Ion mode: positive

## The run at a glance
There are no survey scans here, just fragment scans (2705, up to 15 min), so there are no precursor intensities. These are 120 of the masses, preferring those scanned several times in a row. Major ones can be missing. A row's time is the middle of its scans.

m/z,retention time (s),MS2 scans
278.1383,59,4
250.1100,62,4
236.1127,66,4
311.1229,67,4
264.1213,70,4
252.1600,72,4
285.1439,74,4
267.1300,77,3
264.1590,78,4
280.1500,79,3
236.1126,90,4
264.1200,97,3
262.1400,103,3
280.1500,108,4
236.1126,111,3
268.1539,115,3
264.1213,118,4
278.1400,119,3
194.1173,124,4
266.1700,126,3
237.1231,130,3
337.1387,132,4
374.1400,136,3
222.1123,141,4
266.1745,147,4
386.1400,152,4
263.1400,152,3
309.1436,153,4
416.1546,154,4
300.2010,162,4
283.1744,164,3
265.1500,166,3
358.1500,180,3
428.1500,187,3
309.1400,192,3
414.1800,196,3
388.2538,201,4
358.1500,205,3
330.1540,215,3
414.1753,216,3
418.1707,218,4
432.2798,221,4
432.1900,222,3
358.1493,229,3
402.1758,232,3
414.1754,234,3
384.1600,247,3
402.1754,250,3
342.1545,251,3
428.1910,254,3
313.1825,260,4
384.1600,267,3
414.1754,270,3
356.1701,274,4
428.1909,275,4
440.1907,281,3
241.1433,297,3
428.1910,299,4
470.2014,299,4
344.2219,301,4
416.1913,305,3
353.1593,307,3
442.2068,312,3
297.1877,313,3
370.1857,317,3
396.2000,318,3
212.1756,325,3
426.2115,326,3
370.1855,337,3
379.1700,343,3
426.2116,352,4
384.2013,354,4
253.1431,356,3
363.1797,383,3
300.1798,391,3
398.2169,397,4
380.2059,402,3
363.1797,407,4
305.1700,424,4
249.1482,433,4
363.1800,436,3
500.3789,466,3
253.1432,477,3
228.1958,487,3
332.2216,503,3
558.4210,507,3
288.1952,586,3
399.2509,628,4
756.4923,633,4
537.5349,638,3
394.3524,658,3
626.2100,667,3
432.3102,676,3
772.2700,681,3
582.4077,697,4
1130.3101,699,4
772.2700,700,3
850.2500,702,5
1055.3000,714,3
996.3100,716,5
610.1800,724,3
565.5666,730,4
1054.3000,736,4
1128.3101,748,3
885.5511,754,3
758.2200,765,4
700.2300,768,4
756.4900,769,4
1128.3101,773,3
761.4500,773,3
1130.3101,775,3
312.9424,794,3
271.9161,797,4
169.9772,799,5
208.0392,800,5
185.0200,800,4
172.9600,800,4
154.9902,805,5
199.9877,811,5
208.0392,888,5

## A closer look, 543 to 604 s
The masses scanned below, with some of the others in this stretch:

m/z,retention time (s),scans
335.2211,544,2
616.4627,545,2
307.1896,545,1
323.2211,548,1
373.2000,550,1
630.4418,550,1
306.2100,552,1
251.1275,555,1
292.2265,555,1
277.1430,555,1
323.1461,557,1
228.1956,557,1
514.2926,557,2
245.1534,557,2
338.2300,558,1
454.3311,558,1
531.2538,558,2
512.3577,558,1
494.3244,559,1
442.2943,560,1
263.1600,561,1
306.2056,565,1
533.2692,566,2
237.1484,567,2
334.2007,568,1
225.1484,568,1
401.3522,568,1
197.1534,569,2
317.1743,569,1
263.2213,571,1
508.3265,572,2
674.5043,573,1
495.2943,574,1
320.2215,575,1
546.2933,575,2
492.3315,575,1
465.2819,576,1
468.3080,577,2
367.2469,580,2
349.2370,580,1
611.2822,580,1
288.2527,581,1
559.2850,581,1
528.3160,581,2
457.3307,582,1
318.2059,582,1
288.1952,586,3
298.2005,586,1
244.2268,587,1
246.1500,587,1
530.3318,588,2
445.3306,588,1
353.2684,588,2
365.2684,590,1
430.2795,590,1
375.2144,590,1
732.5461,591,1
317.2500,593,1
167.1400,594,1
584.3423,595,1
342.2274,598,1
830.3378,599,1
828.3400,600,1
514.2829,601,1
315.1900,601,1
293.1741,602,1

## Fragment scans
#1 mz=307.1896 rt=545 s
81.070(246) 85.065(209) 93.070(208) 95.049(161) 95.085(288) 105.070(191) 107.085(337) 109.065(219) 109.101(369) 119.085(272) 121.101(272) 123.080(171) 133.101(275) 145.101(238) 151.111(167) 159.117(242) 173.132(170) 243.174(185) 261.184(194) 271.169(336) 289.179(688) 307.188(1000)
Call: Level 3: related to the [M+H-H2O]+ ion of 12,15-dihydroxy-7-methyl-8-oxabicyclo[11.3.0]hexadeca-2,10-dien-9-one, CC1CCCC=CC2CC(O)CC2C(O)C=CC(=O)O1, with +C2H4O (+44.0262 Da). Ion formula C18H27O4+. The formula is firmer than the structure.
Fragment ions: 81.070 C6H9+; 93.070 C7H9+; 95.049 C6H7O+; 95.085 C7H11+; 105.070 C8H9+; 107.085 C8H11+; 109.065 C7H9O+; 109.101 C8H13+; 119.085 C9H11+; 123.080 C8H11O+; 151.111 C10H15O+; 159.117 C12H15+; 173.132 C13H17+; 243.174 C17H23O+ loss of CH2O2 + H2O; 261.184 C17H25O2+ loss of CH2O2; 271.169 C18H23O2+ loss of 2 H2O; 289.179 C18H25O3+ loss of H2O; 307.188 precursor

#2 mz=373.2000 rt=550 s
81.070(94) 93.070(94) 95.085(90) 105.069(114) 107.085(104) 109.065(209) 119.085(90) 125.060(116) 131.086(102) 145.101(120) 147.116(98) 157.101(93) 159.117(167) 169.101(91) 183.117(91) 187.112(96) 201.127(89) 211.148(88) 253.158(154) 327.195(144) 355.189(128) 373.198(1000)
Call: The ion is C22H29O5+.
Fragment ions: 81.070 C6H9+; 93.070 C7H9+; 95.085 C7H11+; 105.069 C8H9+; 107.085 C8H11+; 109.065 C7H9O+; 119.085 C9H11+; 125.060 C7H9O2+; 131.086 C10H11+; 147.116 C11H15+; 157.101 C12H13+; 159.117 C12H15+; 169.101 C13H13+; 183.117 C14H15+; 187.112 C13H15O+; 201.127 C14H17O+; 211.148 C16H19+; 253.158 C18H21O+; 327.195 C21H27O3+ loss of CH2O2; 355.189 C22H27O4+ loss of H2O; 373.198 precursor

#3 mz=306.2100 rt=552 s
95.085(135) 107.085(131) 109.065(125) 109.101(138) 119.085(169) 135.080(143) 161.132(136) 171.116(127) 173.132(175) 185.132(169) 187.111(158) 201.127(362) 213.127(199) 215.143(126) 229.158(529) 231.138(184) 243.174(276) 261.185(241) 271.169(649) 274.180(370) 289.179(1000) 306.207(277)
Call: Low-mass fragments fit 95.085 C7H11+. Formula: undetermined. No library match.

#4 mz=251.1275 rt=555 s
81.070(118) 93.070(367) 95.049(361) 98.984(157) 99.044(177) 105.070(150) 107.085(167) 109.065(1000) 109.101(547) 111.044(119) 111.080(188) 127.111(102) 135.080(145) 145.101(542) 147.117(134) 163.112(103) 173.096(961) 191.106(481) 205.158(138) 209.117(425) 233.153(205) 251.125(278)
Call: The ion is C14H19O4+.
Fragment ions: 81.070 C6H9+; 93.070 C7H9+; 95.049 C6H7O+; 99.044 C5H7O2+; 105.070 C8H9+; 107.085 C8H11+; 109.065 C7H9O+; 109.101 C8H13+; 111.044 C6H7O2+; 111.080 C7H11O+; 127.111 C8H15O+; 135.080 C9H11O+; 147.117 C11H15+; 163.112 C11H15O+ loss of C3H4O3; 173.096 C12H13O+ loss of C2H6O3; 191.106 C12H15O2+ loss of C2H4O2; 209.117 C12H17O3+ loss of C2H2O; 251.125 precursor

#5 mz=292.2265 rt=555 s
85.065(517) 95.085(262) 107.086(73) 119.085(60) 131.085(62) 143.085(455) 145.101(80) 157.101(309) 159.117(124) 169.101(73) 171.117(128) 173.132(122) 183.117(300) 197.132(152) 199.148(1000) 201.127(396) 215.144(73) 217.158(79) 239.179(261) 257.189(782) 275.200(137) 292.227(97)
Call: Ion C18H30NO2+, likely [M+NH4]+ of C18H26O2; structure open.
Fragment ions: 85.065 C5H9O+; 95.085 C7H11+; 107.086 C8H11+; 119.085 C9H11+; 131.085 C10H11+; 143.085 C11H11+; 157.101 C12H13+; 159.117 C12H15+; 173.132 C13H17+; 197.132 C15H17+; 199.148 C15H19+; 217.158 C15H21O+ loss of C3H9NO; 239.179 C18H23+ loss of 2 H2O + NH3; 257.189 C18H25O+ loss of H2O + NH3; 275.200 C18H27O2+ loss of NH3; 292.227 precursor

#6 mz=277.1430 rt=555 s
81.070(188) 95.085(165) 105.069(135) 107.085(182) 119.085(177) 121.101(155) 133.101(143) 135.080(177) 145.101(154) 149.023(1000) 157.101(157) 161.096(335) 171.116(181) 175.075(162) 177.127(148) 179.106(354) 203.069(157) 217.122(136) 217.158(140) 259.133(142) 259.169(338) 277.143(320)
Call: The ion is C16H21O4+.
Fragment ions: 81.070 C6H9+; 95.085 C7H11+; 105.069 C8H9+; 107.085 C8H11+; 119.085 C9H11+; 135.080 C9H11O+; 149.023 C8H5O3+; 157.101 C12H13+; 161.096 C11H13O+; 171.116 C13H15+; 175.075 C11H11O2+; 177.127 C12H17O+; 179.106 C11H15O2+ loss of C5H6O2; 203.069 C12H11O3+ loss of C4H10O; 217.122 C14H17O2+ loss of C2H4O2; 259.133 C16H19O3+ loss of H2O; 277.143 precursor

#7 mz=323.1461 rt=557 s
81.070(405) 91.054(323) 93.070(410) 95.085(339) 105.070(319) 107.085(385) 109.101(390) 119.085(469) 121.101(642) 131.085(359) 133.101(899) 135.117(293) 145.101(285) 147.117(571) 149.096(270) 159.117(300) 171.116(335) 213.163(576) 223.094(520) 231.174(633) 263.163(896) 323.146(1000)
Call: Ion formula probably C15H24NaO6+. This ion alone may not settle the call.
Fragment ions: 81.070 C6H9+; 91.054 C7H7+; 93.070 C7H9+; 95.085 C7H11+; 105.070 C8H9+; 107.085 C8H11+; 109.101 C8H13+; 119.085 C9H11+; 131.085 C10H11+; 135.117 C10H15+; 147.117 C11H15+; 149.096 C10H13O+; 159.117 C12H15+; 171.116 C13H15+; 223.094 C10H16NaO4+; 323.146 precursor

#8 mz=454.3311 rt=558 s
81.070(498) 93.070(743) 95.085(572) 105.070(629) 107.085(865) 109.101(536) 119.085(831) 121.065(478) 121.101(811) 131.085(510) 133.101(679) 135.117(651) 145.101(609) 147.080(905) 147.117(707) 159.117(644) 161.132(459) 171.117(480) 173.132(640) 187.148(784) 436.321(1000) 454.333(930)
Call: Precursor ion composition C29H44NO3+; no structure assigned.
Fragment ions: 81.070 C6H9+; 93.070 C7H9+; 95.085 C7H11+; 105.070 C8H9+; 107.085 C8H11+; 109.101 C8H13+; 119.085 C9H11+; 121.065 C8H9O+; 131.085 C10H11+; 135.117 C10H15+; 147.080 C10H11O+; 147.117 C11H15+; 159.117 C12H15+; 161.132 C12H17+; 171.117 C13H15+; 173.132 C13H17+; 187.148 C14H19+; 436.321 C29H42NO2+ loss of H2O; 454.333 precursor

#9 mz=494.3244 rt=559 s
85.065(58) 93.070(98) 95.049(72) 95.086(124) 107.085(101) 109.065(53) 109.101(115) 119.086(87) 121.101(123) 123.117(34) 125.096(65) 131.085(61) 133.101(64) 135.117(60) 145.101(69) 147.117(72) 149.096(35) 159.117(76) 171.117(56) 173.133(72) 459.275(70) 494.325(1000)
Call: Low-mass fragments fit 173.133 C13H17+, 149.096 C10H13O+, 147.117 C11H15+, 135.117 C10H15+, 131.085 C10H11+, 125.096 C8H13O+, 123.117 C9H15+, 119.086 C9H11+, 109.101 C8H13+, 109.065 C7H9O+, 107.085 C8H11+, 95.086 C7H11+, 95.049 C6H7O+, 93.070 C7H9+, 85.065 C5H9O+. Candidate ion formulas, none certain: C24H49NO7P+, score 0.44; C31H44NO4+, score 0.12. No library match.

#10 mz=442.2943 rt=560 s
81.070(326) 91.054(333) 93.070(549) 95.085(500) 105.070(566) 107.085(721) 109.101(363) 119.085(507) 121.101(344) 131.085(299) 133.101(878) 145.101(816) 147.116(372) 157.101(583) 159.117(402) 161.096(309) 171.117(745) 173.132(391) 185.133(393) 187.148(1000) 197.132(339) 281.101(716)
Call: The ion is C27H40NO4+.
Fragment ions: 81.070 C6H9+; 91.054 C7H7+; 93.070 C7H9+; 95.085 C7H11+; 105.070 C8H9+; 107.085 C8H11+; 109.101 C8H13+; 119.085 C9H11+; 131.085 C10H11+; 147.116 C11H15+; 157.101 C12H13+; 159.117 C12H15+; 161.096 C11H13O+; 171.117 C13H15+; 173.132 C13H17+; 185.133 C14H17+; 187.148 C14H19+; 197.132 C15H17+

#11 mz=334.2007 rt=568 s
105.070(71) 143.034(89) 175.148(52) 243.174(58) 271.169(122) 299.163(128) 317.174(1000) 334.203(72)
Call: Ion C19H28NO4+, likely [M+NH4]+ of C19H24O4; structure open.
Fragment ions: 105.070 C8H9+; 143.034 C6H7O4+; 175.148 C13H19+; 243.174 C17H23O+ loss of C2H5NO3; 271.169 C18H23O2+ loss of CH5NO2; 299.163 C19H23O3+ loss of H2O + NH3; 317.174 C19H25O4+ loss of NH3; 334.203 precursor

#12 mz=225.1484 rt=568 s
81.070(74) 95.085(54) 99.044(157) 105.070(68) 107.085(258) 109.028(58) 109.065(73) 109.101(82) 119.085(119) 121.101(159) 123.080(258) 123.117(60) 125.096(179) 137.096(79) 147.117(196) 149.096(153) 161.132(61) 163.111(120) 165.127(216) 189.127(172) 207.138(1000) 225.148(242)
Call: Ion C13H21O3+, likely [M+H]+ of C13H20O3; structure open.
Fragment ions: 81.070 C6H9+; 95.085 C7H11+; 99.044 C5H7O2+; 105.070 C8H9+; 107.085 C8H11+; 109.028 C6H5O2+; 109.065 C7H9O+; 109.101 C8H13+; 119.085 C9H11+; 123.080 C8H11O+; 123.117 C9H15+; 125.096 C8H13O+; 137.096 C9H13O+ loss of C4H8O2; 147.117 C11H15+ loss of C2H6O3; 149.096 C10H13O+ loss of C3H8O2; 161.132 C12H17+ loss of CH2O2 + H2O; 163.111 C11H15O+ loss of C2H6O2; 165.127 C11H17O+ loss of C2H4O2; 189.127 C13H17O+ loss of 2 H2O; 207.138 C13H19O2+ loss of H2O; 225.148 precursor

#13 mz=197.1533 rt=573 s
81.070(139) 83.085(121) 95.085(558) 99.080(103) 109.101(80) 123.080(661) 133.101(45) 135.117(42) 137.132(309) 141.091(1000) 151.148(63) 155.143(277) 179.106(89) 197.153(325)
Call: The ion is C12H21O2+.
Fragment ions: 81.070 C6H9+; 83.085 C6H11+; 95.085 C7H11+; 99.080 C6H11O+ loss of C6H10O; 109.101 C8H13+ loss of C4H8O2; 123.080 C8H11O+ loss of C4H10O; 135.117 C10H15+ loss of C2H6O2; 137.132 C10H17+ loss of C2H4O2; 141.091 C8H13O2+ loss of C4H8; 151.148 C11H19+ loss of CH2O2; 155.143 C10H19O+ loss of C2H2O; 197.153 precursor

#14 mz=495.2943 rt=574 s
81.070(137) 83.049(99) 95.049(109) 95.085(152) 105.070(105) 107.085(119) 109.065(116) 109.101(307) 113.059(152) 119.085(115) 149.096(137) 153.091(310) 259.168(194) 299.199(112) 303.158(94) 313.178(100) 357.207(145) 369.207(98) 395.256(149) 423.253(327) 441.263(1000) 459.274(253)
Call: The ion is C27H43O8+.
Fragment ions: 81.070 C6H9+; 83.049 C5H7O+; 95.049 C6H7O+; 95.085 C7H11+; 105.070 C8H9+; 107.085 C8H11+; 109.065 C7H9O+; 109.101 C8H13+; 113.059 C6H9O2+; 119.085 C9H11+; 149.096 C10H13O+; 153.091 C9H13O2+; 259.168 C17H23O2+; 299.199 C20H27O2+; 303.158 C18H23O4+; 395.256 C26H35O3+; 423.253 C27H35O4+; 441.263 C27H37O5+ loss of 3 H2O; 459.274 C27H39O6+ loss of 2 H2O

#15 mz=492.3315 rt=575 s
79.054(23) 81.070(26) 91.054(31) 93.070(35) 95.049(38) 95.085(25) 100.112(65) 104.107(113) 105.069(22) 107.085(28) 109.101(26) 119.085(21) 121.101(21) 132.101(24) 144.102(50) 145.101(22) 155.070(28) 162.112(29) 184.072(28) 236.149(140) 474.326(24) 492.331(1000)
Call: Level 3: LDGTS 18:5 | C28H45NO6 | [M+H]+. Double-bond position and branching are not determined.
Fragment ions: 79.054 C6H7+; 81.070 C6H9+; 91.054 C7H7+; 93.070 C7H9+; 95.049 C6H7O+; 95.085 C7H11+; 100.112 C6H14N+; 105.069 C8H9+; 107.085 C8H11+; 109.101 C8H13+; 119.085 C9H11+; 132.101 C6H14NO2+; 144.102 C7H14NO2+; 155.070 C8H11O3+; 162.112 C7H16NO3+; 236.149 C10H22NO5+; 492.331 precursor

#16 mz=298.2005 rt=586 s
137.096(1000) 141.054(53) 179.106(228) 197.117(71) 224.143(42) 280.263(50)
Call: Ion C16H28NO4+, likely [M+NH4]+ of C16H24O4; structure open.
Fragment ions: 137.096 C9H13O+; 141.054 C7H9O3+; 179.106 C11H15O2+; 197.117 C11H17O3+

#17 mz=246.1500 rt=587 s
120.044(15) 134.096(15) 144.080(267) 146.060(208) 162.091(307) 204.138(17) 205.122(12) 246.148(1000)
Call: The ion is C15H20NO2+.
Fragment ions: 120.044 C7H6NO+; 134.096 C9H12N+; 144.080 C10H10N+; 146.060 C9H8NO+; 162.091 C10H12NO+ loss of C5H8O; 204.138 C13H18NO+ loss of C2H2O; 205.122 C13H17O2+ loss of C2H3N; 246.148 precursor

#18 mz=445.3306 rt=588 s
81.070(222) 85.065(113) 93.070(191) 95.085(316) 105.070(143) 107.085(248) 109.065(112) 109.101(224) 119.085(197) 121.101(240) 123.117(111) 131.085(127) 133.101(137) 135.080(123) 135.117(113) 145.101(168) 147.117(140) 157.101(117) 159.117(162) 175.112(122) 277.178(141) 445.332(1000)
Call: The ion is C28H45O4+.
Fragment ions: 81.070 C6H9+; 85.065 C5H9O+; 93.070 C7H9+; 95.085 C7H11+; 105.070 C8H9+; 107.085 C8H11+; 109.065 C7H9O+; 109.101 C8H13+; 119.085 C9H11+; 123.117 C9H15+; 131.085 C10H11+; 135.080 C9H11O+; 135.117 C10H15+; 147.117 C11H15+; 157.101 C12H13+; 159.117 C12H15+; 175.112 C12H15O+; 445.332 precursor

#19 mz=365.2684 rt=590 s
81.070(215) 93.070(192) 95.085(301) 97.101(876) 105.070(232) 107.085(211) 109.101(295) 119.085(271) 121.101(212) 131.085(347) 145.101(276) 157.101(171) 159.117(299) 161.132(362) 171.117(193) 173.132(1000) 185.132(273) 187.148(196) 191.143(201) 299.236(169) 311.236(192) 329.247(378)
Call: Ion C22H37O4+, likely [M+H]+ of C22H36O4; structure open.
Fragment ions: 81.070 C6H9+; 93.070 C7H9+; 95.085 C7H11+; 97.101 C7H13+; 105.070 C8H9+; 107.085 C8H11+; 109.101 C8H13+; 119.085 C9H11+; 131.085 C10H11+; 157.101 C12H13+; 159.117 C12H15+; 161.132 C12H17+; 171.117 C13H15+; 173.132 C13H17+; 185.132 C14H17+; 187.148 C14H19+; 191.143 C13H19O+; 299.236 C21H31O+; 311.236 C22H31O+ loss of 3 H2O; 329.247 C22H33O2+ loss of 2 H2O

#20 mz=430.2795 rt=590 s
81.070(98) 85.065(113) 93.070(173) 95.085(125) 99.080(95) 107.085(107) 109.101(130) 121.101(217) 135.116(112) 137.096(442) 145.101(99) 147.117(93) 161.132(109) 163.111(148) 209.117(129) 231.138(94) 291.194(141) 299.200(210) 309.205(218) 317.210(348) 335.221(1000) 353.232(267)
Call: Ion C22H40NO7+, likely [M+NH4]+ of C22H36O7; structure open.
Fragment ions: 81.070 C6H9+; 85.065 C5H9O+; 93.070 C7H9+; 95.085 C7H11+; 99.080 C6H11O+; 107.085 C8H11+; 109.101 C8H13+; 135.116 C10H15+; 137.096 C9H13O+; 147.117 C11H15+; 161.132 C12H17+; 163.111 C11H15O+; 209.117 C12H17O3+; 231.138 C15H19O2+; 299.200 C20H27O2+; 309.205 C18H29O4+; 317.210 C20H29O3+; 335.221 C20H31O4+; 353.232 C20H33O5+ loss of C2H7NO2

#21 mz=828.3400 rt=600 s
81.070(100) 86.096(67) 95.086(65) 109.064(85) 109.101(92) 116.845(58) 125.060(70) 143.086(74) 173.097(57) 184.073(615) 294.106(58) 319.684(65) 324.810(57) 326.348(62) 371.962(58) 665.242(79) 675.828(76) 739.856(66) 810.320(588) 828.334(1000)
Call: Low-mass fragments fit 143.086 C11H11+, 125.060 C7H9O2+, 109.101 C8H13+, 109.064 C7H9O+, 95.086 C7H11+, 86.096 C5H12N+, 81.070 C6H9+. Formula: undetermined. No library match.

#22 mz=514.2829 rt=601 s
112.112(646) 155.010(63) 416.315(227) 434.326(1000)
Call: Losses from the precursor: SO3 to 434.326. Low-mass fragments fit 112.112 C7H14N+. Candidate ion formulas, none certain: C26H46NO5P2+, score 0.11. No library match.

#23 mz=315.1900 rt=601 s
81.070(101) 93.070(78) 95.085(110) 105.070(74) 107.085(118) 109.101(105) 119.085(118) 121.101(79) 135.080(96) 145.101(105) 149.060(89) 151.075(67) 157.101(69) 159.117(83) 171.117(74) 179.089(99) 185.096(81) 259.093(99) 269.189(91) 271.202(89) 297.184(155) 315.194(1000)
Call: Low-mass fragments fit 171.117 C13H15+, 159.117 C12H15+, 157.101 C12H13+, 151.075 C9H11O2+, 135.080 C9H11O+, 119.085 C9H11+, 109.101 C8H13+, 107.085 C8H11+, 105.070 C8H9+, 95.085 C7H11+, 93.070 C7H9+, 81.070 C6H9+. Formula: undetermined. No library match.

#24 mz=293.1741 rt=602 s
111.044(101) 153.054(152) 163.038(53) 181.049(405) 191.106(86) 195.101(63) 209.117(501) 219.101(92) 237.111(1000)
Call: Ion C17H25O4+, likely [M+H]+ of C17H24O4; structure open.
Fragment ions: 111.044 C6H7O2+; 153.054 C8H9O3+; 163.038 C9H7O3+; 181.049 C9H9O4+; 191.106 C12H15O2+; 195.101 C11H15O3+ loss of C6H10O; 209.117 C12H17O3+ loss of C5H8O; 219.101 C13H15O3+ loss of C4H10O; 237.111 C13H17O4+ loss of C4H8

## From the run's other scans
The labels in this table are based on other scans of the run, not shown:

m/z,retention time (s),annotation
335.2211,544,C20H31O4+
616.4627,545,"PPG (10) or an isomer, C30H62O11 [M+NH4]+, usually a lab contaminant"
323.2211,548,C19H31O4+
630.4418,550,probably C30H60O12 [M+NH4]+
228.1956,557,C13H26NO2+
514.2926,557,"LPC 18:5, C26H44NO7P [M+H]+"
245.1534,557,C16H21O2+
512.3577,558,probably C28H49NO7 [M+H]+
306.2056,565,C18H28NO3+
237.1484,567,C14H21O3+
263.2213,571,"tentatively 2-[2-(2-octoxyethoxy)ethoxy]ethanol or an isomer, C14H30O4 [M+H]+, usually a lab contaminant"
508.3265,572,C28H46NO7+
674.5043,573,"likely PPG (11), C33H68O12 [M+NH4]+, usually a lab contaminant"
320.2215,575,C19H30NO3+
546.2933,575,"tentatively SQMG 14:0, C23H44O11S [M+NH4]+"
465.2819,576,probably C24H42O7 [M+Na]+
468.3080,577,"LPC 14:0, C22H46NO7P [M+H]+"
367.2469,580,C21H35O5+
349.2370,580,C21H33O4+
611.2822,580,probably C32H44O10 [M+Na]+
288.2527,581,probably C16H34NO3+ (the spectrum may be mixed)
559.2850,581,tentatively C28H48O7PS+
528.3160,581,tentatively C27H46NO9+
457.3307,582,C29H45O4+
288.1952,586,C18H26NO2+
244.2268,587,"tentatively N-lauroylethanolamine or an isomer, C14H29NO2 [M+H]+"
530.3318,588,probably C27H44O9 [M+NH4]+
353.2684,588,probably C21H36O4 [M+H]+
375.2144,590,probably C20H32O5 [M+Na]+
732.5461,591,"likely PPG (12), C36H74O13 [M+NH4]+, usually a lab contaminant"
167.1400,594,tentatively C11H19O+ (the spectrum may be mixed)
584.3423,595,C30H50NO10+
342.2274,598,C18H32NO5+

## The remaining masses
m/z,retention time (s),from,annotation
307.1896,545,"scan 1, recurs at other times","C18H27O4+ (perhaps background, or a peak's tail)"
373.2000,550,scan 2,C22H29O5+
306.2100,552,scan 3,unknown
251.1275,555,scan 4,C14H19O4+
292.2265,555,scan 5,probably C18H26O2 [M+NH4]+
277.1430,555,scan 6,C16H21O4+
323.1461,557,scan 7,tentatively C15H24NaO6+
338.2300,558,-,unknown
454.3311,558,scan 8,C29H44NO3+
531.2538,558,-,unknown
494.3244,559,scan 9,unknown
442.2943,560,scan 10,C27H40NO4+
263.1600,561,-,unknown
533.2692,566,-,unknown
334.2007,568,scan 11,probably C19H24O4 [M+NH4]+
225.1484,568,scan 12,probably C13H20O3 [M+H]+
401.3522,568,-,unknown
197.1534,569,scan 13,C12H21O2+
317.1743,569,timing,probably [M+H]+ of the molecule that gives 334.2007 (C19H24O4)
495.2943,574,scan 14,C27H43O8+
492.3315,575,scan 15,"LDGTS 18:5, C28H45NO6 [M+H]+"
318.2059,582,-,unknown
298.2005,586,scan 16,probably C16H24O4 [M+NH4]+
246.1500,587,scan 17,C15H20NO2+
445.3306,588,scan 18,C28H45O4+
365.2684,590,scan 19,probably C22H36O4 [M+H]+
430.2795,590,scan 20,probably C22H36O7 [M+NH4]+
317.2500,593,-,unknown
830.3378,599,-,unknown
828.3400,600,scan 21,unknown
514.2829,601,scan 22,unknown
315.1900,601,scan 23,unknown
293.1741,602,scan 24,probably C17H24O4 [M+H]+

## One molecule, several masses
- At 568 s, 2 masses probably come from one molecule, C19H24O4: 334.2007 [M+NH4]+ and 317.1743 [M+H]+.